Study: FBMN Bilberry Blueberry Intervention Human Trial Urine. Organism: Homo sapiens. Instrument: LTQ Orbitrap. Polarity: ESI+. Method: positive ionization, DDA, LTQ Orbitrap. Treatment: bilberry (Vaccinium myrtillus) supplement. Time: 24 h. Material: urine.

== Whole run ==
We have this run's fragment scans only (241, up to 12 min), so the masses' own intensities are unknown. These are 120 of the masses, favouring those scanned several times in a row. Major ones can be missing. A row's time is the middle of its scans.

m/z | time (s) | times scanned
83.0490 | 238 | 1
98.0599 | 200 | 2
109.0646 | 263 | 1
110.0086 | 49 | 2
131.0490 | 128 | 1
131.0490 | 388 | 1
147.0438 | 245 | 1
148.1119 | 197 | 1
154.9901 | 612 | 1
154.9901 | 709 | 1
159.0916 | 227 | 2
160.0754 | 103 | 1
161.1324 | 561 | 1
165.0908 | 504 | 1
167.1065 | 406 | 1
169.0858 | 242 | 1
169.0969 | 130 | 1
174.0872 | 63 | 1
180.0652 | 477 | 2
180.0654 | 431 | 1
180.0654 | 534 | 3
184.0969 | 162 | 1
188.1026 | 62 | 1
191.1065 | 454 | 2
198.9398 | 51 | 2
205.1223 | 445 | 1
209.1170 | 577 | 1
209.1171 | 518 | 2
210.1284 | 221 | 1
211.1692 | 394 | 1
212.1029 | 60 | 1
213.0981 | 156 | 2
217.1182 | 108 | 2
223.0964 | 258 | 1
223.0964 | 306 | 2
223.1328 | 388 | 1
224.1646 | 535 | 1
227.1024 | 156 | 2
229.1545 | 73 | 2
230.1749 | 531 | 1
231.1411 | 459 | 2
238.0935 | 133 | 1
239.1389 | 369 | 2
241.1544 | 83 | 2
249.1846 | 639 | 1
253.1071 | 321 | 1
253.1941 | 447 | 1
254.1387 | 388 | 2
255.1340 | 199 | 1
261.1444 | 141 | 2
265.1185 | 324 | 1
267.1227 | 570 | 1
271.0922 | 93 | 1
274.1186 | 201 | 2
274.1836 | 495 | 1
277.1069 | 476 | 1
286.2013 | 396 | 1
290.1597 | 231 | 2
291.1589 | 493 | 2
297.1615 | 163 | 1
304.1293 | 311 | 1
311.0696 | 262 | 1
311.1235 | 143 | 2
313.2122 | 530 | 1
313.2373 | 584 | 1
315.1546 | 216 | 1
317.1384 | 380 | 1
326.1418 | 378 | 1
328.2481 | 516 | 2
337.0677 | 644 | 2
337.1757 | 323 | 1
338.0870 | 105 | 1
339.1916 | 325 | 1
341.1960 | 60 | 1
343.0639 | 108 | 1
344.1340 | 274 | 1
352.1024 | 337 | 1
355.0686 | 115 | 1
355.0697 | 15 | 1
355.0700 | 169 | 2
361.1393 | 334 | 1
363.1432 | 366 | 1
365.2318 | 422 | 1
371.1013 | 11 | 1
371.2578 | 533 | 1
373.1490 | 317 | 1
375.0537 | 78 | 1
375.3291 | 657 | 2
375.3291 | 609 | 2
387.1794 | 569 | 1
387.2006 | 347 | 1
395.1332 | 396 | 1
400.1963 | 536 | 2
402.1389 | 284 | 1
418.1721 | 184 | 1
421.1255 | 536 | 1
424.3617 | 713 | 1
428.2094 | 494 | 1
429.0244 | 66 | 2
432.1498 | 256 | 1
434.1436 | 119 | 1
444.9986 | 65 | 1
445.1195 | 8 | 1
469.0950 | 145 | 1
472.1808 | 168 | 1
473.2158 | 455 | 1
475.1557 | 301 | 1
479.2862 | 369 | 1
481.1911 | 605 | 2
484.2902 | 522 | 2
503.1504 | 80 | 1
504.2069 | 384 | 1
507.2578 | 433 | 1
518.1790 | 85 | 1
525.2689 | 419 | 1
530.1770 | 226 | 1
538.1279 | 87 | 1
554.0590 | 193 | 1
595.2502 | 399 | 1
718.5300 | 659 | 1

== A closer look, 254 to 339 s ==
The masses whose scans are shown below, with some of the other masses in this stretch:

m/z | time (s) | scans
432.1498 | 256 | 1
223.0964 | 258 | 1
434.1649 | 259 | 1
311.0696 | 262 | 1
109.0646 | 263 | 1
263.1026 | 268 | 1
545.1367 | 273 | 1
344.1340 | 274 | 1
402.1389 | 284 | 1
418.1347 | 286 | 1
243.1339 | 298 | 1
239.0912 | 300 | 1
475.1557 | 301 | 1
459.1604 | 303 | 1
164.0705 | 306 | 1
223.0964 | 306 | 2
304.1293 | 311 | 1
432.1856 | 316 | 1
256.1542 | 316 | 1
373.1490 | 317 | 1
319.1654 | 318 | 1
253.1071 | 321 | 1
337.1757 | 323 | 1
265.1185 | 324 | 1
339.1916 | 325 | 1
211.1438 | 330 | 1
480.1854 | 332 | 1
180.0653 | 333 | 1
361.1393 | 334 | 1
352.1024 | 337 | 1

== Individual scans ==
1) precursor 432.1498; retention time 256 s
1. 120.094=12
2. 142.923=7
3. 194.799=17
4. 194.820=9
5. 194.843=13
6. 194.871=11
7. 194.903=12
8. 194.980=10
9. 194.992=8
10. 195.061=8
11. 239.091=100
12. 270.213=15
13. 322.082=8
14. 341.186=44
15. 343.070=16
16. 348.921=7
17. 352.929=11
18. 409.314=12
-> Tentative composition C18H26NO11+. Much of the strong signal is not assigned to this ion.

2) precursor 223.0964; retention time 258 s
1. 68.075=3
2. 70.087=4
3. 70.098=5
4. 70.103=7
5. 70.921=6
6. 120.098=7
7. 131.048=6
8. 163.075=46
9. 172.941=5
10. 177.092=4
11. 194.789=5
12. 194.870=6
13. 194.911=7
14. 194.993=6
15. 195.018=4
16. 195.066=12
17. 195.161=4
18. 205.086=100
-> Ion formula C12H15O4+; adduct and structure open. Confidence 1.00.
Peak assignments: 205.086 C12H13O3+ | 163.075 C10H11O2+

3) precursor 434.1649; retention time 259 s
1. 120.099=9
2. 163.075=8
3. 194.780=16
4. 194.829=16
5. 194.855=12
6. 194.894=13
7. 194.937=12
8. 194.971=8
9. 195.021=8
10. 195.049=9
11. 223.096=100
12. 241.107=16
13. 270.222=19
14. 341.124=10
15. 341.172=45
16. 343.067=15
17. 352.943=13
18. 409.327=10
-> Likely formula C18H24O11 ([M+NH4]+, ion C18H28NO11+). Much of the strong signal is not assigned to this ion.

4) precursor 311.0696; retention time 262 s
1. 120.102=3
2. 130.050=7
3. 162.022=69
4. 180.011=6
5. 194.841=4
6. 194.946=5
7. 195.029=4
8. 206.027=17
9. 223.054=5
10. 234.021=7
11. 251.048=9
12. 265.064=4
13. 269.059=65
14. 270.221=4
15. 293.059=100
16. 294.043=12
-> Likely formula C13H14N2O5S ([M+H]+, ion C13H15N2O5S+). Confidence 0.92. Class: Carboxylic acids and derivatives.
Peak assignments: 294.043 C13H12NO5S+ | 293.059 C13H13N2O4S+ | 269.059 C11H13N2O4S+ | 265.064 C12H13N2O3S+ | 251.048 C11H11N2O3S+ | 234.021 C11H8NO3S+ | 206.027 C10H8NO2S+ | 180.011 C8H6NO2S+ | 162.022 C5H8NO3S+ | 130.050 C5H8NO3+

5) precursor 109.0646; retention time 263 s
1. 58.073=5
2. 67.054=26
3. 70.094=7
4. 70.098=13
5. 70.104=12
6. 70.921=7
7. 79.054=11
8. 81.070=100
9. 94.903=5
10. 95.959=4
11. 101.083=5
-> Ion formula C7H9O+; adduct and structure open. This scan alone may not settle the call. Confidence 0.98.
Peak assignments: 81.070 C6H9+ | 79.054 C6H7+ | 67.054 C5H7+
Ranked candidates for C7H8O [M+H]+: Benzyl alcohol, OCc1ccccc1: 0.14 | O-Cresol, Cc1ccccc1O: 0.04 | Cc1cccc(O)c1: 0.03 | p-cresol, Cc1ccc(O)cc1: 0.03 | not listed: 0.76

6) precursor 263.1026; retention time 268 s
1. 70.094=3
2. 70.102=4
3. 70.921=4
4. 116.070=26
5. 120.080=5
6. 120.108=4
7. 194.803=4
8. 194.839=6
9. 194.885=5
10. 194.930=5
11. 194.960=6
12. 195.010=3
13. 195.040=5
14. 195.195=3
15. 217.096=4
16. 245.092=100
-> Likely formula C13H14N2O4 ([M+H]+, ion C13H15N2O4+). This scan alone may not settle the call. Confidence 0.77.
Peak assignments: 245.092 C13H13N2O3+ | 217.096 C12H13N2O2+ | 195.040 C8H7N2O4+ | 120.080 C8H10N+ | 116.070 C5H10NO2+

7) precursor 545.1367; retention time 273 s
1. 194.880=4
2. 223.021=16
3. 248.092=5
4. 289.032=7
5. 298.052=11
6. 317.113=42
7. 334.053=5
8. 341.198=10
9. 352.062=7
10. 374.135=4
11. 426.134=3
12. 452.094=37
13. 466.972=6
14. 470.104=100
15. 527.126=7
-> Likely formula C21H28N4O9S2 ([M+H]+, ion C21H29N4O9S2+). Confidence 0.86. Class: Carboxylic acids and derivatives.
Peak assignments: 527.126 C21H27N4O8S2+ | 470.104 C19H24N3O7S2+ | 452.094 C19H22N3O6S2+ | 248.092 C13H14NO4+
Ranked candidates for C21H28N4O9S2 [M+H]+: NC(CSSCC(NC(=O)CCC(NC(=O)Cc1ccccc1)C(=O)O)C(=O)NCC(=O)O)C(=O)O (in silico): 0.17 | not listed: 0.83

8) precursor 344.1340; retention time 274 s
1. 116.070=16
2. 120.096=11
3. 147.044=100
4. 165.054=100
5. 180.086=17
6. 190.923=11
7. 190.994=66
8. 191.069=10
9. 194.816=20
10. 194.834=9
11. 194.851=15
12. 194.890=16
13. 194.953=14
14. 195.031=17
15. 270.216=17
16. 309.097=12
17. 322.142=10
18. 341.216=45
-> Likely formula C15H18O8 ([M+NH4]+, ion C15H22NO8+). Confidence 0.78.
Peak assignments: 309.097 C15H17O7+ | 191.069 C11H11O3+ | 180.086 C6H14NO5+ | 165.054 C9H9O3+ | 147.044 C9H7O2+
Ranked candidates for C15H18O8 [M+NH4]+: Coumaroyl Hexoside, O=C(C=Cc1ccc(O)cc1)OC1OC(CO)C(O)C(O)C1O: 0.13 | O=C(O)C=Cc1ccc(OC2OC(CO)C(O)C(O)C2O)cc1: 0.03 | not listed: 0.84

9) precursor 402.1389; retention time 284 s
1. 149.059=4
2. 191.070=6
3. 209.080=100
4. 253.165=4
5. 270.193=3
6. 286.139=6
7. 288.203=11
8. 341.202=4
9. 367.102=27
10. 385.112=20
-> Likely formula C17H20O10 ([M+NH4]+, ion C17H24NO10+). Confidence 0.97.
Peak assignments: 385.112 C17H21O10+ | 367.102 C17H19O9+ | 209.080 C11H13O4+ | 191.070 C11H11O3+

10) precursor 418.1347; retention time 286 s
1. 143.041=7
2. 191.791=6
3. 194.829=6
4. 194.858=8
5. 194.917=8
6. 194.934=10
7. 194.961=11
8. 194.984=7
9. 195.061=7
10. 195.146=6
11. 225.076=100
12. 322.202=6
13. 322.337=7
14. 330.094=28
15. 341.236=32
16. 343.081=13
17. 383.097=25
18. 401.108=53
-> Likely formula C17H20O11 ([M+NH4]+, ion C17H24NO11+). This scan alone may not settle the call. Confidence 0.75.
Peak assignments: 401.108 C17H21O11+ | 383.097 C17H19O10+ | 330.094 C14H18O9+• | 225.076 C11H13O5+

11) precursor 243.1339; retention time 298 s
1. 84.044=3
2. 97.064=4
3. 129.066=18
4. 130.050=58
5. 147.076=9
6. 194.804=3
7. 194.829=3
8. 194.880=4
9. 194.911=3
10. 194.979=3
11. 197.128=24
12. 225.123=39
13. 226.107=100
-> Likely formula C11H18N2O4 ([M+H]+, ion C11H19N2O4+). Confidence 0.87. Class: Carboxylic acids and derivatives.
Peak assignments: 226.107 C11H16NO4+ | 225.123 C11H17N2O3+ | 197.128 C10H17N2O2+ | 147.076 C5H11N2O3+ | 130.050 C5H8NO3+ | 129.066 C5H9N2O2+

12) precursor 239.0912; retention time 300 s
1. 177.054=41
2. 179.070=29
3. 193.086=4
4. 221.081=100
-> Ion formula C12H15O5+; adduct and structure open. Confidence 1.00.
Peak assignments: 221.081 C12H13O4+ | 193.086 C11H13O3+ | 179.070 C10H11O3+ | 177.054 C10H9O3+

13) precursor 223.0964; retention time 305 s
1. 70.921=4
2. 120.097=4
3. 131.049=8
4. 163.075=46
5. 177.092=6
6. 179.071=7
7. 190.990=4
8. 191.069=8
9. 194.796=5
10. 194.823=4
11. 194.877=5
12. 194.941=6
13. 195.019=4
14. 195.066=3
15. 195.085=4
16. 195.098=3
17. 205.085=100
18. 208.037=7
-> Ion formula C12H15O4+; adduct and structure open. Confidence 1.00.
Peak assignments: 205.085 C12H13O3+ | 191.069 C11H11O3+ | 163.075 C10H11O2+ | 131.049 C9H7O+

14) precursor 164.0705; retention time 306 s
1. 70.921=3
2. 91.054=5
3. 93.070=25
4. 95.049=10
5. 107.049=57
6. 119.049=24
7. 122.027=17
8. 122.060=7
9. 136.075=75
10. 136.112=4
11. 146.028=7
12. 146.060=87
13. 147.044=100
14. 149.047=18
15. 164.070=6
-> Likely formula C9H9NO2 ([M+H]+, ion C9H10NO2+). Confidence 0.92.
Peak assignments: 164.070 precursor | 147.044 C9H7O2+ | 146.060 C9H8NO+ | 136.075 C8H10NO+ | 122.060 C7H8NO+ | 119.049 C8H7O+ | 107.049 C7H7O+ | 95.049 C6H7O+ | 93.070 C7H9+ | 91.054 C7H7+
Ranked candidates: 2-hydroxy-3-(4-hydroxyphenyl)propanenitrile, N#CC(O)Cc1ccc(O)cc1 as [M+H]+: 0.19 | 3-(4-hydroxyphenyl)-2-iminopropanal, N=C(C=O)Cc1ccc(O)cc1 as [M+H]+: 0.03 | 3-Hydroxyphenylalanine, NC(Cc1cccc(O)c1)C(=O)O as [M+H-H2O]+: 0.03 | not listed: 0.75

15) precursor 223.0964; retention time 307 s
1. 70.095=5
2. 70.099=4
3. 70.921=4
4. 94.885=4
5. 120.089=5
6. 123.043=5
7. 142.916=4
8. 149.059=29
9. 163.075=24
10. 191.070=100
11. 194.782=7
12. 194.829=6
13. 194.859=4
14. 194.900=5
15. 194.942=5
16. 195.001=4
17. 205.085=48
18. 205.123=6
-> Likely formula C12H14O4 ([M+H]+, ion C12H15O4+). Confidence 0.75.
Peak assignments: 205.085 C12H13O3+ | 191.070 C11H11O3+ | 163.075 C10H11O2+ | 149.059 C9H9O2+ | 123.043 C7H7O2+

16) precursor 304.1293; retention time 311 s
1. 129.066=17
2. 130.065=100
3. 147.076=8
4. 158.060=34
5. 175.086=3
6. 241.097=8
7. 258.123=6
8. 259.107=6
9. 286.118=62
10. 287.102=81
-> Likely formula C15H17N3O4 ([M+H]+, ion C15H18N3O4+). Confidence 0.99. Class: Carboxylic acids and derivatives.
Peak assignments: 287.102 C15H15N2O4+ | 286.118 C15H16N3O3+ | 259.107 C14H15N2O3+ | 258.123 C14H16N3O2+ | 241.097 C14H13N2O2+ | 158.060 C10H8NO+ | 147.076 C5H11N2O3+ | 130.065 C9H8N+ | 129.066 C5H9N2O2+
Ranked candidates for C15H17N3O4 [M+H]+: indol-3-ylacetylglutamine, NC(=O)CCC(NC(=O)Cc1c[nH]c2ccccc12)C(=O)O: 0.38 | NC(=O)CCC(NC(=O)Cc1cc2ccccc2[nH]1)C(=O)O: 0.04 | not listed: 0.58

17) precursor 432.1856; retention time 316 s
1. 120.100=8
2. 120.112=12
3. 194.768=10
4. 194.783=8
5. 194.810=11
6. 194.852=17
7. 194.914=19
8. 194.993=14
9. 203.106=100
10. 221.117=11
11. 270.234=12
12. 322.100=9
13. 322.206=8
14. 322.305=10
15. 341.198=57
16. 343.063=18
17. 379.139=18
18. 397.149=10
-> Tentative composition C19H30NO10+.

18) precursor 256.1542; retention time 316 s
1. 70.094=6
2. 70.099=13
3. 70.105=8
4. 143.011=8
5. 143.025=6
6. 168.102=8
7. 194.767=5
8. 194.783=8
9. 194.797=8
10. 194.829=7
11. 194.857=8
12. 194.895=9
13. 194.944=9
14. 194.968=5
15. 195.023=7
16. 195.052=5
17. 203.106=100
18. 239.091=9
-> Tentative composition C13H22NO4+. Confidence 0.81.
Peak assignments: 203.106 C13H15O2+ | 168.102 C9H14NO2+

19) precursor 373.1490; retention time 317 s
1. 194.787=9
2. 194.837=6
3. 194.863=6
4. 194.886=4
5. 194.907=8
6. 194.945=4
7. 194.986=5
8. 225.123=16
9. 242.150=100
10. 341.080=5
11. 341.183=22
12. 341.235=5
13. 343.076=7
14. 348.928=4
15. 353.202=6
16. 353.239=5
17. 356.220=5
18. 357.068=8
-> Ion formula C17H25O9+; adduct and structure open. This scan alone may not settle the call. Confidence 0.94.
Ranked candidates for C17H24O9 [M+H]+: Glycosylatelactone A, CCc1c(OC2OC(C(=O)O)C(O)C(O)C2O)cc(C(C)CC)oc1=O: 0.11 | not listed: 0.89

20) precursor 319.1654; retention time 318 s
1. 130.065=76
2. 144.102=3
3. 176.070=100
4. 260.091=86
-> Likely formula C17H22N2O4 ([M+H]+, ion C17H23N2O4+). Confidence 0.76.
Peak assignments: 260.091 C14H14NO4+ | 176.070 C10H10NO2+ | 130.065 C9H8N+
Ranked candidates for C17H22N2O4 [M+H]+: C[N+](C)(C)CC(CC(=O)[O-])OC(=O)Cc1c[nH]c2ccccc12: 0.49 | not listed: 0.51

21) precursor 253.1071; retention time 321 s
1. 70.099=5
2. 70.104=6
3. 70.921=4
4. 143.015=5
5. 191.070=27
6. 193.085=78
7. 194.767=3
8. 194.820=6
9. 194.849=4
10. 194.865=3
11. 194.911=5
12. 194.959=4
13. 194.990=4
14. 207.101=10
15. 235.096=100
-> Mass differences fit H2O to 235.096, C2H4O2 to 193.085. Ranked ion formulas (unconfirmed): C13H17O5+, score 0.93. Top candidate: [M+H]+ of C13H16O5. If C13H17O5+: assigned product ions: 235.096 C13H15O4+, 207.101 C12H15O3+, 193.085 C11H13O3+, 191.070 C11H11O3+.

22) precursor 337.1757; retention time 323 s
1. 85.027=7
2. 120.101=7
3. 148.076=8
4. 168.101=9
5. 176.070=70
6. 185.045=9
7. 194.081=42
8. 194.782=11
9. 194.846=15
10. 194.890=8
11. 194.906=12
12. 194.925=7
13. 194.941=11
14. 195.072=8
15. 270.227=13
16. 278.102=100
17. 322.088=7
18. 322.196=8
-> Tentative composition C17H25N2O5+. Another ion of the same compound would help confirm this. Confidence 0.72.
Peak assignments: 278.102 C14H16NO5+ | 194.081 C10H12NO3+ | 176.070 C10H10NO2+ | 168.101 C9H14NO2+ | 148.076 C9H10NO+ | 120.101 C5H14NO2+ | 85.027 C4H5O2+

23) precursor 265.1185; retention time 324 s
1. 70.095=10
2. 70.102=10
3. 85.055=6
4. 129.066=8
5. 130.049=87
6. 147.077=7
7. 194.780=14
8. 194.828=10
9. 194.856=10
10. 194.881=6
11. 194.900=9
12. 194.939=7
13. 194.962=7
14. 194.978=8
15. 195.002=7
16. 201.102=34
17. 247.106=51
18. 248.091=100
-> Ion formula C13H17N2O4+; adduct and structure open. Confidence 0.97.
Peak assignments: 248.091 C13H14NO4+ | 247.106 C13H15N2O3+ | 201.102 C12H13N2O+ | 147.077 C5H11N2O3+ | 130.049 C5H8NO3+ | 129.066 C5H9N2O2+
Ranked candidates for C13H16N2O4 [M+H]+: Phenylacetylglutamine, NC(=O)CCC(NC(=O)Cc1ccccc1)C(=O)O: 0.19 | not listed: 0.81

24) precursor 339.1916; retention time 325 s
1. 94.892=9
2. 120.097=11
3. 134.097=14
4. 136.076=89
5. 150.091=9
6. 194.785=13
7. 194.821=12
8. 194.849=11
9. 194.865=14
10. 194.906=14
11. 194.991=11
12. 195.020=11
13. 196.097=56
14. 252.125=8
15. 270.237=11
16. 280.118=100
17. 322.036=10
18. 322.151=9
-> Tentative composition C17H27N2O5+. This scan alone may not settle the call. Confidence 0.78.
Peak assignments: 280.118 C14H18NO5+ | 196.097 C10H14NO3+ | 150.091 C9H12NO+ | 136.076 C8H10NO+ | 134.097 C9H12N+

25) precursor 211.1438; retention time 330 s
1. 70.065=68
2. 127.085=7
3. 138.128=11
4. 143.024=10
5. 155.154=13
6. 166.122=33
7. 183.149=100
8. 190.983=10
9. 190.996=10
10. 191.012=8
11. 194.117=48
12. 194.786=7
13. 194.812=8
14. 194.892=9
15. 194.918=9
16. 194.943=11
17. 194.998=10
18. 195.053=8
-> Tentatively Cyclo(proline-leucine), CC(C)CC1NC(=O)C2CCCN2C1=O or a related isomer (C11H18N2O2, [M+H]+). Confidence 0.56. Class: Carboxylic acids and derivatives.
Peak assignments: 194.117 C11H16NO2+ | 183.149 C10H19N2O+ | 166.122 C10H16NO+ | 155.154 C9H19N2+ | 138.128 C9H16N+ | 70.065 C4H8N+

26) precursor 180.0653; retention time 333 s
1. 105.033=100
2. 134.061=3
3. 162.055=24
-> [M+H]+ of C9H9NO3: Hippuric acid, O=C(O)CNC(=O)c1ccccc1. Confidence 0.91. Class: Benzene and substituted derivatives.
Peak assignments: 162.055 C9H8NO2+ | 105.033 C7H5O+ benzoyl
Ranked candidates for C9H9NO3 [M+H]+: Hippuric acid, O=C(O)CNC(=O)c1ccccc1: 0.91 | not listed: 0.09

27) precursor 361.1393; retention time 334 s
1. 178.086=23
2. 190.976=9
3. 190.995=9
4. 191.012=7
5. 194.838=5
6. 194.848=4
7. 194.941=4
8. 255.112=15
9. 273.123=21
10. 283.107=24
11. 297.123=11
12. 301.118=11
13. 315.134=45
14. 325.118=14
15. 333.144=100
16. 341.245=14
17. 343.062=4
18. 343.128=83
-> Likely formula C18H20N2O6 ([M+H]+, ion C18H21N2O6+). Confidence 0.89.
Peak assignments: 343.128 C18H19N2O5+ | 333.144 C17H21N2O5+ | 325.118 C18H17N2O4+ | 315.134 C17H19N2O4+ | 301.118 C16H17N2O4+ | 297.123 C17H17N2O3+ | 283.107 C16H15N2O3+ | 273.123 C15H17N2O3+ | 255.112 C15H15N2O2+ | 178.086 C10H12NO2+

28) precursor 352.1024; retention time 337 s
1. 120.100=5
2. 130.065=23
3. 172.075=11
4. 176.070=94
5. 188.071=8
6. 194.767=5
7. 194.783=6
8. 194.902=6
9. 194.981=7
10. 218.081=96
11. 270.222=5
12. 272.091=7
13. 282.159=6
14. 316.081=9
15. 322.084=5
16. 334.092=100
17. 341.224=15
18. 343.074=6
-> Likely formula C16H17NO8 ([M+H]+, ion C16H18NO8+). Confidence 0.97.
Peak assignments: 334.092 C16H16NO7+ | 316.081 C16H14NO6+ | 272.091 C15H14NO4+ | 218.081 C12H12NO3+ | 188.071 C11H10NO2+ | 176.070 C10H10NO2+ | 172.075 C11H10NO+ | 130.065 C9H8N+
Ranked candidates for C16H17NO8 [M+H]+: O=C(O)Cc1cn(C2OC(C(=O)O)C(O)C(O)C2O)c2ccccc12 (in silico): 0.17 | not listed: 0.83

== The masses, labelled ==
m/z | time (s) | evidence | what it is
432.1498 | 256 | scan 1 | tentatively C18H26NO11+ (the spectrum may be mixed)
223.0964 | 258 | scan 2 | C12H15O4+
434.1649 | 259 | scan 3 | probably C18H24O11 [M+NH4]+ (the spectrum may be mixed)
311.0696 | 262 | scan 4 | probably C13H14N2O5S [M+H]+
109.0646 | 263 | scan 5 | probably C7H9O+
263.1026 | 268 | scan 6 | probably C13H14N2O4 [M+H]+
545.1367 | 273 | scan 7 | probably C21H28N4O9S2 [M+H]+
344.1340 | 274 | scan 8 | probably C15H18O8 [M+NH4]+
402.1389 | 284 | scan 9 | probably C17H20O10 [M+NH4]+
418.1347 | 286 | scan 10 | probably C17H20O11 [M+NH4]+
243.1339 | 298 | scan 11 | probably C11H18N2O4 [M+H]+
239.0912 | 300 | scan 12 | C12H15O5+
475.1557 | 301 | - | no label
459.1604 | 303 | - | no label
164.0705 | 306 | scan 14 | probably C9H9NO2 [M+H]+
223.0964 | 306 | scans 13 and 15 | probably C12H14O4 [M+H]+
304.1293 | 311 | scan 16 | probably C15H17N3O4 [M+H]+
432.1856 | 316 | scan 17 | tentatively C19H30NO10+
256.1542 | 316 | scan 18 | tentatively C13H22NO4+
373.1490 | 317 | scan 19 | probably C17H25O9+
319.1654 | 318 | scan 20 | probably C17H22N2O4 [M+H]+
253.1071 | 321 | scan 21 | no label
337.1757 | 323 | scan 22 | tentatively C17H25N2O5+
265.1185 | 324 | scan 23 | C13H17N2O4+
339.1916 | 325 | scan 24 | tentatively C17H27N2O5+
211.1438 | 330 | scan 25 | tentatively Cyclo(proline-leucine) or an isomer, C11H18N2O2 [M+H]+
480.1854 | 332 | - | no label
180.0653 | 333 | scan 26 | Hippuric acid, C9H9NO3 [M+H]+
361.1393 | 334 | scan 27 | probably C18H20N2O6 [M+H]+
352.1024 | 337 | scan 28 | probably C16H17NO8 [M+H]+